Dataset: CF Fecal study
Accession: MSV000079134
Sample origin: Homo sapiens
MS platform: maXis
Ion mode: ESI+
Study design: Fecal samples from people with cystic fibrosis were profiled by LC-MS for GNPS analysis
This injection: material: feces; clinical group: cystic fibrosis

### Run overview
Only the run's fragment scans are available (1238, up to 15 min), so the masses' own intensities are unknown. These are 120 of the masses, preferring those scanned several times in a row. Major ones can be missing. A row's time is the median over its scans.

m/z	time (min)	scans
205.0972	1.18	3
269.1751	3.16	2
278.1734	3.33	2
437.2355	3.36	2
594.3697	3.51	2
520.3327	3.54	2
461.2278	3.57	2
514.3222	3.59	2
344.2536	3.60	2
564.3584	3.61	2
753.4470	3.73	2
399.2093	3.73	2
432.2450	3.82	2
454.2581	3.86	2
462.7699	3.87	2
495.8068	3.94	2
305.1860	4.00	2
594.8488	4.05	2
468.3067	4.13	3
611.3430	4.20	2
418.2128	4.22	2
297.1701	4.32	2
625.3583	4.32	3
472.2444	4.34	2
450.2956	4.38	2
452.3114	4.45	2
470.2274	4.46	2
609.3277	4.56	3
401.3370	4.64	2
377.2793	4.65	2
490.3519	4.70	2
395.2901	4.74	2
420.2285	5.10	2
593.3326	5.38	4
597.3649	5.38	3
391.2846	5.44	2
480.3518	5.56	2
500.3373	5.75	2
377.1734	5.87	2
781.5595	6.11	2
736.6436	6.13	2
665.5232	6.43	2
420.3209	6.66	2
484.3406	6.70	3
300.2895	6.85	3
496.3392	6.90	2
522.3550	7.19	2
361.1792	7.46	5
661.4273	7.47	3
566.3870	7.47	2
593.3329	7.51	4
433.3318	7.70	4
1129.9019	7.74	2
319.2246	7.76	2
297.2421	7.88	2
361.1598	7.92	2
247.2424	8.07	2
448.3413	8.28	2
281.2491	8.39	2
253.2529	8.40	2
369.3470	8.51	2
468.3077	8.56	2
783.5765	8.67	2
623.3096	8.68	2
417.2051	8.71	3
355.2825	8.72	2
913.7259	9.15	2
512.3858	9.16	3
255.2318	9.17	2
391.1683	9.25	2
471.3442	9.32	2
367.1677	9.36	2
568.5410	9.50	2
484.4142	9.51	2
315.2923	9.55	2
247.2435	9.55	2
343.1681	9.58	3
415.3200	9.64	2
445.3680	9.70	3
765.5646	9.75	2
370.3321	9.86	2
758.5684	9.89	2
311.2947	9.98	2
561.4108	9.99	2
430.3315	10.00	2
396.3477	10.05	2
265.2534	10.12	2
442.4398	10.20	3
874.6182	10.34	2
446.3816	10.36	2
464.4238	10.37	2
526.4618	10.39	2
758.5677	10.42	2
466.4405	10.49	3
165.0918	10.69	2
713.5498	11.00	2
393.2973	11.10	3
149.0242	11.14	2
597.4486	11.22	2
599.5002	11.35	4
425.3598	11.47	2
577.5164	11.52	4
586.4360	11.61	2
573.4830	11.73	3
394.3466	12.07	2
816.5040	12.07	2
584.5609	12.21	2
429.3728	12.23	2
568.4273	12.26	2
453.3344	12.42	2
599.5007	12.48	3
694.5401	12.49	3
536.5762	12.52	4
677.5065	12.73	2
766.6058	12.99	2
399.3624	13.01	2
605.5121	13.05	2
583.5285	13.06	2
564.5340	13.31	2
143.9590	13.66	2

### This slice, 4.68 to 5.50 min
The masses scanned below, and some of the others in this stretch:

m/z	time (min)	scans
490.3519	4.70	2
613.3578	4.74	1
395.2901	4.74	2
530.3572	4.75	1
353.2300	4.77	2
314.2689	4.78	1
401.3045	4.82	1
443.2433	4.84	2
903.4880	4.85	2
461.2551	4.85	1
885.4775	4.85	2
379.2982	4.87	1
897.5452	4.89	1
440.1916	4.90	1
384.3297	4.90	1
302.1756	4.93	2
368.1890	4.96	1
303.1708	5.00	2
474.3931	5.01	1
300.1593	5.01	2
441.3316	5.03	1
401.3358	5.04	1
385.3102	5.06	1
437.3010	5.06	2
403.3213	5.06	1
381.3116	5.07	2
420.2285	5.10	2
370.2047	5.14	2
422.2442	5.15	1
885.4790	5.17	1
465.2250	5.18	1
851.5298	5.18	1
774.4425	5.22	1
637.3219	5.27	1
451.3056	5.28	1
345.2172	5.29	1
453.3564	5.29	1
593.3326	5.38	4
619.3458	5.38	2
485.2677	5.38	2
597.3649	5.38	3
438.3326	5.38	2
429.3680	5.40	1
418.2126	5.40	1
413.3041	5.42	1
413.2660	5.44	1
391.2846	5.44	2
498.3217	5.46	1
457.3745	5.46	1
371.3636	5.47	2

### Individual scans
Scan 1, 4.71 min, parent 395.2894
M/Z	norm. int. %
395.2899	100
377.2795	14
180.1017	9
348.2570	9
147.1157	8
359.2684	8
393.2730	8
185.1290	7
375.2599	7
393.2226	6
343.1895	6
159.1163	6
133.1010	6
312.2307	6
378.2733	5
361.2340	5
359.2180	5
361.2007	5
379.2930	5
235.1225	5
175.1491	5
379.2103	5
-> Tentative composition C22H39N2O4+.

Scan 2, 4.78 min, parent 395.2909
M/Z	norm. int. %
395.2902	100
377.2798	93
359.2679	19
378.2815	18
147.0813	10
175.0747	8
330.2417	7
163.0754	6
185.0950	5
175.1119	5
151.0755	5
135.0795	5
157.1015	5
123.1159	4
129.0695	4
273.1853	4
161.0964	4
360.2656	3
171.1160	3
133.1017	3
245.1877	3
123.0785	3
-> Tentative composition C22H39N2O4+. This ion alone may not settle the call.
Assigned peaks:
  395.2902 = C22H39N2O4+ (precursor)
  377.2798 = C22H37N2O3+ (H2O lost)
  359.2679 = C22H35N2O2+ (2 H2O lost)
  330.2417 = C21H32NO2+
  185.0950 = C13H13O+
  175.1119 = C12H15O+
  175.0747 = C11H11O2+
  163.0754 = C10H11O2+
  161.0964 = C11H13O+
  157.1015 = C12H13+
  151.0755 = C9H11O2+
  147.0813 = C10H11O+
  135.0795 = C9H11O+
  129.0695 = C10H9+
  123.1159 = C9H15+

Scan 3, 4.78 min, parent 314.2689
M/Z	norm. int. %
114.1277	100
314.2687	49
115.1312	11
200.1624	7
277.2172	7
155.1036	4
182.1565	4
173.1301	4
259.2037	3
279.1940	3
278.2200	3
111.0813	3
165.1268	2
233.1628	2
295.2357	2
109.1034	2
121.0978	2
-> Formula candidates: C18H36NO3+ 0.58. The first would be C18H35NO3 as [M+H]+. By mass alone: 114.1277 C7H16N+.

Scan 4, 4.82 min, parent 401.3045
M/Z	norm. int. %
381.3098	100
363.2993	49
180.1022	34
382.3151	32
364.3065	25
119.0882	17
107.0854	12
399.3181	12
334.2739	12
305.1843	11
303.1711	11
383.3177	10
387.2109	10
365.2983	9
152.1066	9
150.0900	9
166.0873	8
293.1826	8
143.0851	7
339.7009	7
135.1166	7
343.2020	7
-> By mass alone: 143.0851 C11H11+, 135.1166 C10H15+, 107.0854 C8H11+.

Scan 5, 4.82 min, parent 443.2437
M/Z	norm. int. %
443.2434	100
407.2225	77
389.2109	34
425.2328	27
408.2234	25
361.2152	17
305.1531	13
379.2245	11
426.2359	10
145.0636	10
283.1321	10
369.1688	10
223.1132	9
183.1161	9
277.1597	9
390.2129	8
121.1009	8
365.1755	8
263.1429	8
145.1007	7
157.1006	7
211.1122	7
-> Ion C26H35O6+, likely [M+H]+ of C26H34O6; structure open.
Assigned peaks:
  443.2434 = C26H35O6+ (precursor)
  425.2328 = C26H33O5+ (H2O lost)
  407.2225 = C26H31O4+ (2 H2O lost)
  389.2109 = C26H29O3+ (3 H2O lost)
  379.2245 = C25H31O3+ (CH2O2 + H2O lost)
  369.1688 = C22H25O5+ (C4H10O lost)
  365.1755 = C23H25O4+
  361.2152 = C25H29O2+
  283.1321 = C18H19O3+
  277.1597 = C20H21O+
  263.1429 = C19H19O+
  211.1122 = C15H15O+
  183.1161 = C14H15+
  157.1006 = C12H13+
  145.1007 = C11H13+
  121.1009 = C9H13+

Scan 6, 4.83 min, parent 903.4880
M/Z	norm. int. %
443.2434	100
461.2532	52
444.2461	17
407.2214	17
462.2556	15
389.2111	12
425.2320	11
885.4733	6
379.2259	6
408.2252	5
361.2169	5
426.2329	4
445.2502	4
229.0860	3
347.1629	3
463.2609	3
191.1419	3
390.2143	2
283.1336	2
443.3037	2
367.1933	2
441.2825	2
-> Tentative composition C45H73O18+. The selected precursor is its M+2 isotope peak.

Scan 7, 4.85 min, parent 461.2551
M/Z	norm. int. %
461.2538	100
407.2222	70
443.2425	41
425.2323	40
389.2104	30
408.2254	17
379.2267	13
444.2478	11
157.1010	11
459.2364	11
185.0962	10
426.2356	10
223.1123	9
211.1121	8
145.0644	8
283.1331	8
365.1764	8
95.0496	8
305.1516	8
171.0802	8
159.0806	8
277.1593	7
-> Ion C26H37O7+, likely [M+H]+ of C26H36O7; structure open.
Assigned peaks:
  461.2538 = C26H37O7+ (precursor)
  443.2425 = C26H35O6+ (H2O lost)
  425.2323 = C26H33O5+ (2 H2O lost)
  407.2222 = C26H31O4+ (3 H2O lost)
  389.2104 = C26H29O3+
  379.2267 = C25H31O3+
  365.1764 = C23H25O4+
  283.1331 = C18H19O3+
  223.1123 = C16H15O+
  211.1121 = C15H15O+
  185.0962 = C13H13O+
  171.0802 = C12H11O+
  159.0806 = C11H11O+
  157.1010 = C12H13+
  145.0644 = C10H9O+
  95.0496 = C6H7O+

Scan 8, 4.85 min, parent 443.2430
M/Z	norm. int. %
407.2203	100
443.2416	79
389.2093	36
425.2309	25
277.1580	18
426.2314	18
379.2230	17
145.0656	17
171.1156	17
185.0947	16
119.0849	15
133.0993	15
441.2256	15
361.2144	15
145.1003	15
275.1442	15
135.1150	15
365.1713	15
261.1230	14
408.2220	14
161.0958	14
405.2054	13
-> Comes out with scan 7, and together they fit one molecule, C26H36O7, as [M+H]+ there and [M+H-H2O]+ here. So this ion is probably C26H35O6+.
Assigned peaks:
  443.2416 = C26H35O6+ (precursor)
  425.2309 = C26H33O5+ (H2O lost)
  407.2203 = C26H31O4+ (2 H2O lost)
  389.2093 = C26H29O3+ (3 H2O lost)
  361.2144 = C25H29O2+
  277.1580 = C20H21O+
  161.0958 = C11H13O+
  145.1003 = C11H13+
  145.0656 = C10H9O+
  119.0849 = C9H11+

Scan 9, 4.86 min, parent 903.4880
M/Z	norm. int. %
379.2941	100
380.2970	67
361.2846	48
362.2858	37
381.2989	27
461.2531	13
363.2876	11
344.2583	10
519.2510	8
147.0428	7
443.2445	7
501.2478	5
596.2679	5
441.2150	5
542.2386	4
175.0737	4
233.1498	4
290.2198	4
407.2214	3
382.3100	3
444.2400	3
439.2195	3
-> Tentative composition C45H73O18+. The selected precursor is its M+2 isotope peak.

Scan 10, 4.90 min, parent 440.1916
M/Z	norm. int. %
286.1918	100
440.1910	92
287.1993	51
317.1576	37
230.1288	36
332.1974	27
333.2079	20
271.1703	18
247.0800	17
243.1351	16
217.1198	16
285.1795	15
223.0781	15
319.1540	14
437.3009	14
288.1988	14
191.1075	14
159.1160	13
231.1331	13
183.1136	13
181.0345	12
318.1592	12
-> By mass alone: 159.1160 C12H15+.

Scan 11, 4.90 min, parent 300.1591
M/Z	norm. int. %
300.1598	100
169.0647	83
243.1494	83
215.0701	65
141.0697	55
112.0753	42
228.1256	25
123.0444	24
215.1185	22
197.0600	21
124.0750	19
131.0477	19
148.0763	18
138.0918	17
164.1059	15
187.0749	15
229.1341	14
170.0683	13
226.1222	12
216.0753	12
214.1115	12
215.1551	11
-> [M+H]+ of C18H21NO3; best candidate, uncertain: O=C(C=CC=CC=Cc1ccc(O)c(O)c1)N1CCCCC1.
Assigned peaks:
  300.1598 = C18H22NO3+ (precursor)
  226.1222 = C15H16NO+ (C3H6O2 lost)
  215.0701 = C13H11O3+ (C5H11N lost)
  197.0600 = C13H9O2+
  187.0749 = C12H11O2+
  169.0647 = C12H9O+
  148.0763 = C9H10NO+
  141.0697 = C11H9+
  138.0918 = C8H12NO+
  124.0750 = C7H10NO+
  123.0444 = C7H7O2+
  112.0753 = C6H10NO+
Chance of each structure for C18H21NO3 [M+H]+:
  0.54 O=C(C=CC=CC=Cc1ccc(O)c(O)c1)N1CCCCC1
  0.46 not listed

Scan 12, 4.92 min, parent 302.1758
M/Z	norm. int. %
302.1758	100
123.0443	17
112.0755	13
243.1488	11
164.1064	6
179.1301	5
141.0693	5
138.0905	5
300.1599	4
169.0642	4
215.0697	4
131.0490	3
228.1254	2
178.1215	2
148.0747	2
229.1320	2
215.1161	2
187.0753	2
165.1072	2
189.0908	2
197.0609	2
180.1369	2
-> Ion C18H24NO3+, likely [M+H]+ of C18H23NO3; structure open.
Assigned peaks:
  302.1758 = C18H24NO3+ (precursor)
  215.0697 = C13H11O3+ (C5H13N lost)
  189.0908 = C12H13O2+
  187.0753 = C12H11O2+
  179.1301 = C11H17NO+•
  178.1215 = C11H16NO+
  169.0642 = C12H9O+
  164.1064 = C10H14NO+
  148.0747 = C9H10NO+
  141.0693 = C11H9+
  138.0905 = C8H12NO+
  131.0490 = C9H7O+
  123.0443 = C7H7O2+
  112.0755 = C6H10NO+
Chance of each structure for C18H23NO3 [M+H]+:
  0.17 O=C(C=CC=CCCc1ccc(O)c(O)c1)N1CCCCC1 (in silico)
  0.83 not listed

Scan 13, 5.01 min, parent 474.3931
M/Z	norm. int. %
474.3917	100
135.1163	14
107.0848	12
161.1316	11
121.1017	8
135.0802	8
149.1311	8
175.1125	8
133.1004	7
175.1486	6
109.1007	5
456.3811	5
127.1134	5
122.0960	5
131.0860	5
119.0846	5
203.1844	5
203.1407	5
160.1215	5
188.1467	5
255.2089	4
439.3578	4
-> Tentative composition C30H52NO3+.
Assigned peaks:
  474.3917 = C30H52NO3+ (precursor)
  456.3811 = C30H50NO2+ (H2O lost)
  439.3578 = C30H47O2+ (H2O + NH3 lost)
  175.1486 = C13H19+
  175.1125 = C12H15O+
  161.1316 = C12H17+
  135.1163 = C10H15+
  135.0802 = C9H11O+
  133.1004 = C10H13+
  131.0860 = C10H11+
  122.0960 = C8H12N+
  121.1017 = C9H13+
  119.0846 = C9H11+
  109.1007 = C8H13+
  107.0848 = C8H11+

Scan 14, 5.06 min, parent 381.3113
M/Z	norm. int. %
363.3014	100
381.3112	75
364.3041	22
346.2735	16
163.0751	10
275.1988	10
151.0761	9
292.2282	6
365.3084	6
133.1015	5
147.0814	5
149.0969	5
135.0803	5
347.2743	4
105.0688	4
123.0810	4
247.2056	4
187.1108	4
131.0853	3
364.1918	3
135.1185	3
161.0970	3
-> Tentative composition C22H41N2O3+.
Assigned peaks:
  381.3112 = C22H41N2O3+ (precursor)
  363.3014 = C22H39N2O2+ (H2O lost)
  346.2735 = C22H36NO2+ (H2O + NH3 lost)
  292.2282 = C18H30NO2+ (C4H11NO lost)
  163.0751 = C10H11O2+
  151.0761 = C9H11O2+
  149.0969 = C10H13O+
  135.0803 = C9H11O+
  133.1015 = C10H13+
  105.0688 = C8H9+

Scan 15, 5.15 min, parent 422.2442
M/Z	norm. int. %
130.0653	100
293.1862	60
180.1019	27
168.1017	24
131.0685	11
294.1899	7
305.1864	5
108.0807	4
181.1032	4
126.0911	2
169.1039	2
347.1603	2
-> Ion C25H32N3O3+, likely [M+H]+ of C25H31N3O3; structure open.
Assigned peaks:
  305.1864 = C17H25N2O3+
  293.1862 = C16H25N2O3+
  180.1019 = C10H14NO2+
  168.1017 = C9H14NO2+
  130.0653 = C9H8N+
  108.0807 = C7H10N+

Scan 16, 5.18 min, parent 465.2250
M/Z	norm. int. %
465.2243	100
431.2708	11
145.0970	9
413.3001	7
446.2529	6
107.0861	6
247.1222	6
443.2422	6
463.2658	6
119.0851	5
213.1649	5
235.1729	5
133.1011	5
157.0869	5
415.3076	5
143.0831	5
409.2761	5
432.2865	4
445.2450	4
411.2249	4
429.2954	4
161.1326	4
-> Ion formula C26H34NaO6+; adduct and structure open. This ion alone may not settle the call.

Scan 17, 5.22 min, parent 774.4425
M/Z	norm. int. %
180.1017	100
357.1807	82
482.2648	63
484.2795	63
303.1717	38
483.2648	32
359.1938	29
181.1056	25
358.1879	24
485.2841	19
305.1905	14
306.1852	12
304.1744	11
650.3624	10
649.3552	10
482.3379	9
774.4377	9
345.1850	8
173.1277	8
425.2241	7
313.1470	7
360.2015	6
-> Tentative composition C43H60N5O8+.
Assigned peaks:
  774.4377 = C43H60N5O8+ (precursor)
  484.2795 = C27H38N3O5+
  483.2648 = C31H35N2O3+
  482.3379 = C29H44N3O3+
  482.2648 = C27H36N3O5+
  357.1807 = C20H25N2O4+
  345.1850 = C24H25O2+
  306.1852 = C21H24NO+
  305.1905 = C22H25O+
  303.1717 = C17H23N2O3+
  180.1017 = C10H14NO2+
  173.1277 = C8H17N2O2+

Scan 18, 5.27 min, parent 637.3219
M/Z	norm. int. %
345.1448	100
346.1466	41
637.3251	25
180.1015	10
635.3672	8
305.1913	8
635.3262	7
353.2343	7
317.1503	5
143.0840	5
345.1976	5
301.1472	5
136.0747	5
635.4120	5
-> Tentative composition C34H45N4O8+.
Assigned peaks:
  637.3251 = C34H45N4O8+ (precursor)
  353.2343 = C21H29N4O+
  345.1448 = C18H21N2O5+
  317.1503 = C17H21N2O4+
  305.1913 = C22H25O+
  180.1015 = C10H14NO2+

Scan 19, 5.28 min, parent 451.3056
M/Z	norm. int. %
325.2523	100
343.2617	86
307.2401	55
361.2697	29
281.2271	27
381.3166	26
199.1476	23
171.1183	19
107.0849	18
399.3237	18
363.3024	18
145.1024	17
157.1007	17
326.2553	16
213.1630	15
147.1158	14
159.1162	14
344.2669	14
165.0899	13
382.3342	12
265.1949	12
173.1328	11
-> Tentative composition C26H43O6+.
Assigned peaks:
  343.2617 = C23H35O2+
  325.2523 = C23H33O+
  307.2401 = C23H31+
  213.1630 = C16H21+
  199.1476 = C15H19+
  173.1328 = C13H17+
  159.1162 = C12H15+
  157.1007 = C12H13+
  147.1158 = C11H15+
  107.0849 = C8H11+

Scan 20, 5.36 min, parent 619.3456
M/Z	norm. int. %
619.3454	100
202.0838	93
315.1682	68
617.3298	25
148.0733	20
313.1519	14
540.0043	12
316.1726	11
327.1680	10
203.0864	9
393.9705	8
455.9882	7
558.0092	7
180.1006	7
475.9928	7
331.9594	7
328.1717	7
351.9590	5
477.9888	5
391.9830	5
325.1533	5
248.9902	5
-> [M+Na]+ of C33H48N4O6; best candidate, uncertain: Stercobilinogen, CCC1C(=O)NC(Cc2[nH]c(Cc3[nH]c(CC4NC(=O)C(C)C4CC)c(C)c3CCC(=O)O)c(CCC(=O)O)c2C)C1C.
Assigned peaks:
  619.3454 = C33H48N4NaO6+ (precursor)
  315.1682 = C16H24N2NaO3+
  202.0838 = C10H13NNaO2+
  148.0733 = C7H11NNaO+
Chance of each structure for C33H48N4O6 [M+Na]+:
  0.69 Stercobilinogen, CCC1C(=O)NC(Cc2[nH]c(Cc3[nH]c(CC4NC(=O)C(C)C4CC)c(C)c3CCC(=O)O)c(CCC(=O)O)c2C)C1C
  0.31 not listed

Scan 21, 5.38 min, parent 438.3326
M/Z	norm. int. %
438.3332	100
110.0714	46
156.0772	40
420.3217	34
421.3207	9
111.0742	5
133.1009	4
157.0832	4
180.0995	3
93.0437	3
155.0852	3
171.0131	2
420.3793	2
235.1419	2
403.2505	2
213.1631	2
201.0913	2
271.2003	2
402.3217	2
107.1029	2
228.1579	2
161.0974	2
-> Ion C24H44N3O4+, likely [M+H]+ of C24H43N3O4; structure open.
Assigned peaks:
  438.3332 = C24H44N3O4+ (precursor)
  420.3217 = C24H42N3O3+ (H2O lost)
  156.0772 = C6H10N3O2+
  155.0852 = C12H11+
  133.1009 = C10H13+
  110.0714 = C5H8N3+
  93.0437 = C5H5N2+

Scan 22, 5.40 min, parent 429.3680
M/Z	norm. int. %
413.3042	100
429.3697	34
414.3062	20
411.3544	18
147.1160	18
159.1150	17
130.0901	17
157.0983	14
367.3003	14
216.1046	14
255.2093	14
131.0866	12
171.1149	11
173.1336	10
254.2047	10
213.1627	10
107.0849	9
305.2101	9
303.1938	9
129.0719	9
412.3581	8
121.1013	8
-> Tentative composition C24H49N2O4+. This scan alone may not settle the call. Some main peaks are unassigned, so the spectrum may be mixed.

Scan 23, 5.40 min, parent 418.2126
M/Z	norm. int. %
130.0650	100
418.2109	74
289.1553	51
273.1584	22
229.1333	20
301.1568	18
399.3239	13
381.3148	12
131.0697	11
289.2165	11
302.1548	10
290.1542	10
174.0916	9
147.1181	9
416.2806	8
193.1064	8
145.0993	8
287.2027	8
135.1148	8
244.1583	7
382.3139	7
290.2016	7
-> Ion C25H28N3O3+, likely [M+H]+ of C25H27N3O3; structure open.
Assigned peaks:
  418.2109 = C25H28N3O3+ (precursor)
  302.1548 = C21H20NO+
  290.1542 = C20H20NO+
  289.1553 = C16H21N2O3+
  273.1584 = C16H21N2O2+
  229.1333 = C14H17N2O+
  174.0916 = C11H12NO+
  130.0650 = C9H8N+

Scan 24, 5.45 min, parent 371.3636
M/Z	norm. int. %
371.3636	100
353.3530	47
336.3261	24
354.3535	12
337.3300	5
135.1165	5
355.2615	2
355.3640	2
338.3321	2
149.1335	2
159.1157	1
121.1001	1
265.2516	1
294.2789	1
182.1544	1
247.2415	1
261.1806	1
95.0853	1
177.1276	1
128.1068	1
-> Ion C22H47N2O2+, likely [M+H]+ of C22H46N2O2; structure open.
Assigned peaks:
  371.3636 = C22H47N2O2+ (precursor)
  353.3530 = C22H45N2O+ (H2O lost)
  336.3261 = C22H42NO+ (H2O + NH3 lost)
  135.1165 = C10H15+
Chance of each structure for C22H46N2O2 [M+H]+:
  0.12 CCCCCCC(O)CCCCCCCCCCC(=O)NCCCCN (in silico)
  0.04 CCCCCCCCC(O)CCCCCCCCC(=O)NCCCCN (in silico)
  0.03 CCCCCCCCCC(O)CCCCCCCC(=O)NCCCCN (in silico)
  0.81 not listed

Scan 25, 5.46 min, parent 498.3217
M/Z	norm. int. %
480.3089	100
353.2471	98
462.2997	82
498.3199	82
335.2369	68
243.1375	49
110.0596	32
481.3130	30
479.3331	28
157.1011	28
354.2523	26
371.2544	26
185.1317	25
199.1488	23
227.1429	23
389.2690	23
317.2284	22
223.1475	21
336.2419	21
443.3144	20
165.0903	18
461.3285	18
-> Tentative composition C30H44NO5+.
Assigned peaks:
  498.3199 = C30H44NO5+ (precursor)
  480.3089 = C30H42NO4+ (H2O lost)
  462.2997 = C30H40NO3+ (2 H2O lost)
  443.3144 = C28H43O4+ (C2HNO lost)
  389.2690 = C24H37O4+
  353.2471 = C24H33O2+
  335.2369 = C24H31O+
  243.1375 = C16H19O2+
  227.1429 = C16H19O+
  223.1475 = C17H19+
  199.1488 = C15H19+
  185.1317 = C14H17+
  165.0903 = C10H13O2+
  157.1011 = C12H13+
  110.0596 = C6H8NO+

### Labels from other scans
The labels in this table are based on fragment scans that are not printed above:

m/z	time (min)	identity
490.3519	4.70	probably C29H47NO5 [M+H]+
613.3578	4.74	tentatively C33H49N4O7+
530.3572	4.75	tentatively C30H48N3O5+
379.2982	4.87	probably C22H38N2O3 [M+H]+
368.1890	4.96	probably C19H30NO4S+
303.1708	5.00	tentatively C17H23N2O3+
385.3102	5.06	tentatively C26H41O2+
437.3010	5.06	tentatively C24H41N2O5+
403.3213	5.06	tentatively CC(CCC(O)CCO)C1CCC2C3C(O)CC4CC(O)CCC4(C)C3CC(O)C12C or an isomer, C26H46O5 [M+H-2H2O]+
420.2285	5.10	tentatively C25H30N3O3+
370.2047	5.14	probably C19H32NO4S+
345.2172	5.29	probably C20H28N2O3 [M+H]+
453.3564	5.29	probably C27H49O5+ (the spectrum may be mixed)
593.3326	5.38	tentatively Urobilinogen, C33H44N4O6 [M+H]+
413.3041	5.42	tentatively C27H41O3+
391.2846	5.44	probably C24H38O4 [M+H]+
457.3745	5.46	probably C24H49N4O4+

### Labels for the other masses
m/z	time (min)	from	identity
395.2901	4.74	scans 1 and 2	tentatively C22H39N2O4+
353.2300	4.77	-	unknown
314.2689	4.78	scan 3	unknown
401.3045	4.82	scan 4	unknown
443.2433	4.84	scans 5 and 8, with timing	probably [M+H-H2O]+ of the molecule that gives 461.2551 (C26H36O7)
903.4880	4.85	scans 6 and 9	perhaps an isotope peak of C45H73O18+
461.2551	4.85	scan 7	probably C26H36O7 [M+H]+
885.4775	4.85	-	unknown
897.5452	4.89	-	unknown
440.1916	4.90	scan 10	unknown
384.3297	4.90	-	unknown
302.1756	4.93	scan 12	probably C18H23NO3 [M+H]+
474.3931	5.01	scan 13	tentatively C30H52NO3+
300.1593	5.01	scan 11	tentatively O=C(C=CC=CC=Cc1ccc(O)c(O)c1)N1CCCCC1, C18H21NO3 [M+H]+
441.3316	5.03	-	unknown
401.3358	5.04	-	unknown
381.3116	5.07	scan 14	tentatively C22H41N2O3+
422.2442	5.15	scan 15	probably C25H31N3O3 [M+H]+
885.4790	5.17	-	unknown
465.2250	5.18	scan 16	probably C26H34NaO6+
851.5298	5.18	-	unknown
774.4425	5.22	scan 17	tentatively C43H60N5O8+
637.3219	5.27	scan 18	tentatively C34H45N4O8+
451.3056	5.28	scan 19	tentatively C26H43O6+
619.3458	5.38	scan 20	tentatively Stercobilinogen, C33H48N4O6 [M+Na]+
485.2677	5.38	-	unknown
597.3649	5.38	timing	probably [M+H]+ of the molecule that gives 619.3458 (tentatively Stercobilinogen)
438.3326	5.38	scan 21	probably C24H43N3O4 [M+H]+
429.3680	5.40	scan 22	tentatively C24H49N2O4+ (the spectrum may be mixed)
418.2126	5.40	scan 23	probably C25H27N3O3 [M+H]+
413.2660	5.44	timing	probably [M+Na]+ of the molecule that gives 391.2846 (C24H38O4)
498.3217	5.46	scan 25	tentatively C30H44NO5+
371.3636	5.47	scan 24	probably C22H46N2O2 [M+H]+

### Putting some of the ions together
- At 4.85 min, 2 masses probably come from one molecule, C26H36O7: 461.2551 [M+H]+ and 443.2433 [M+H-H2O]+.
- At 5.38 min, 2 masses probably come from one molecule, tentatively Stercobilinogen (C33H48N4O6): 619.3458 [M+Na]+ and 597.3649 [M+H]+.
- At 5.44 min, 2 masses probably come from one molecule, C24H38O4: 391.2846 [M+H]+ and 413.2660 [M+Na]+.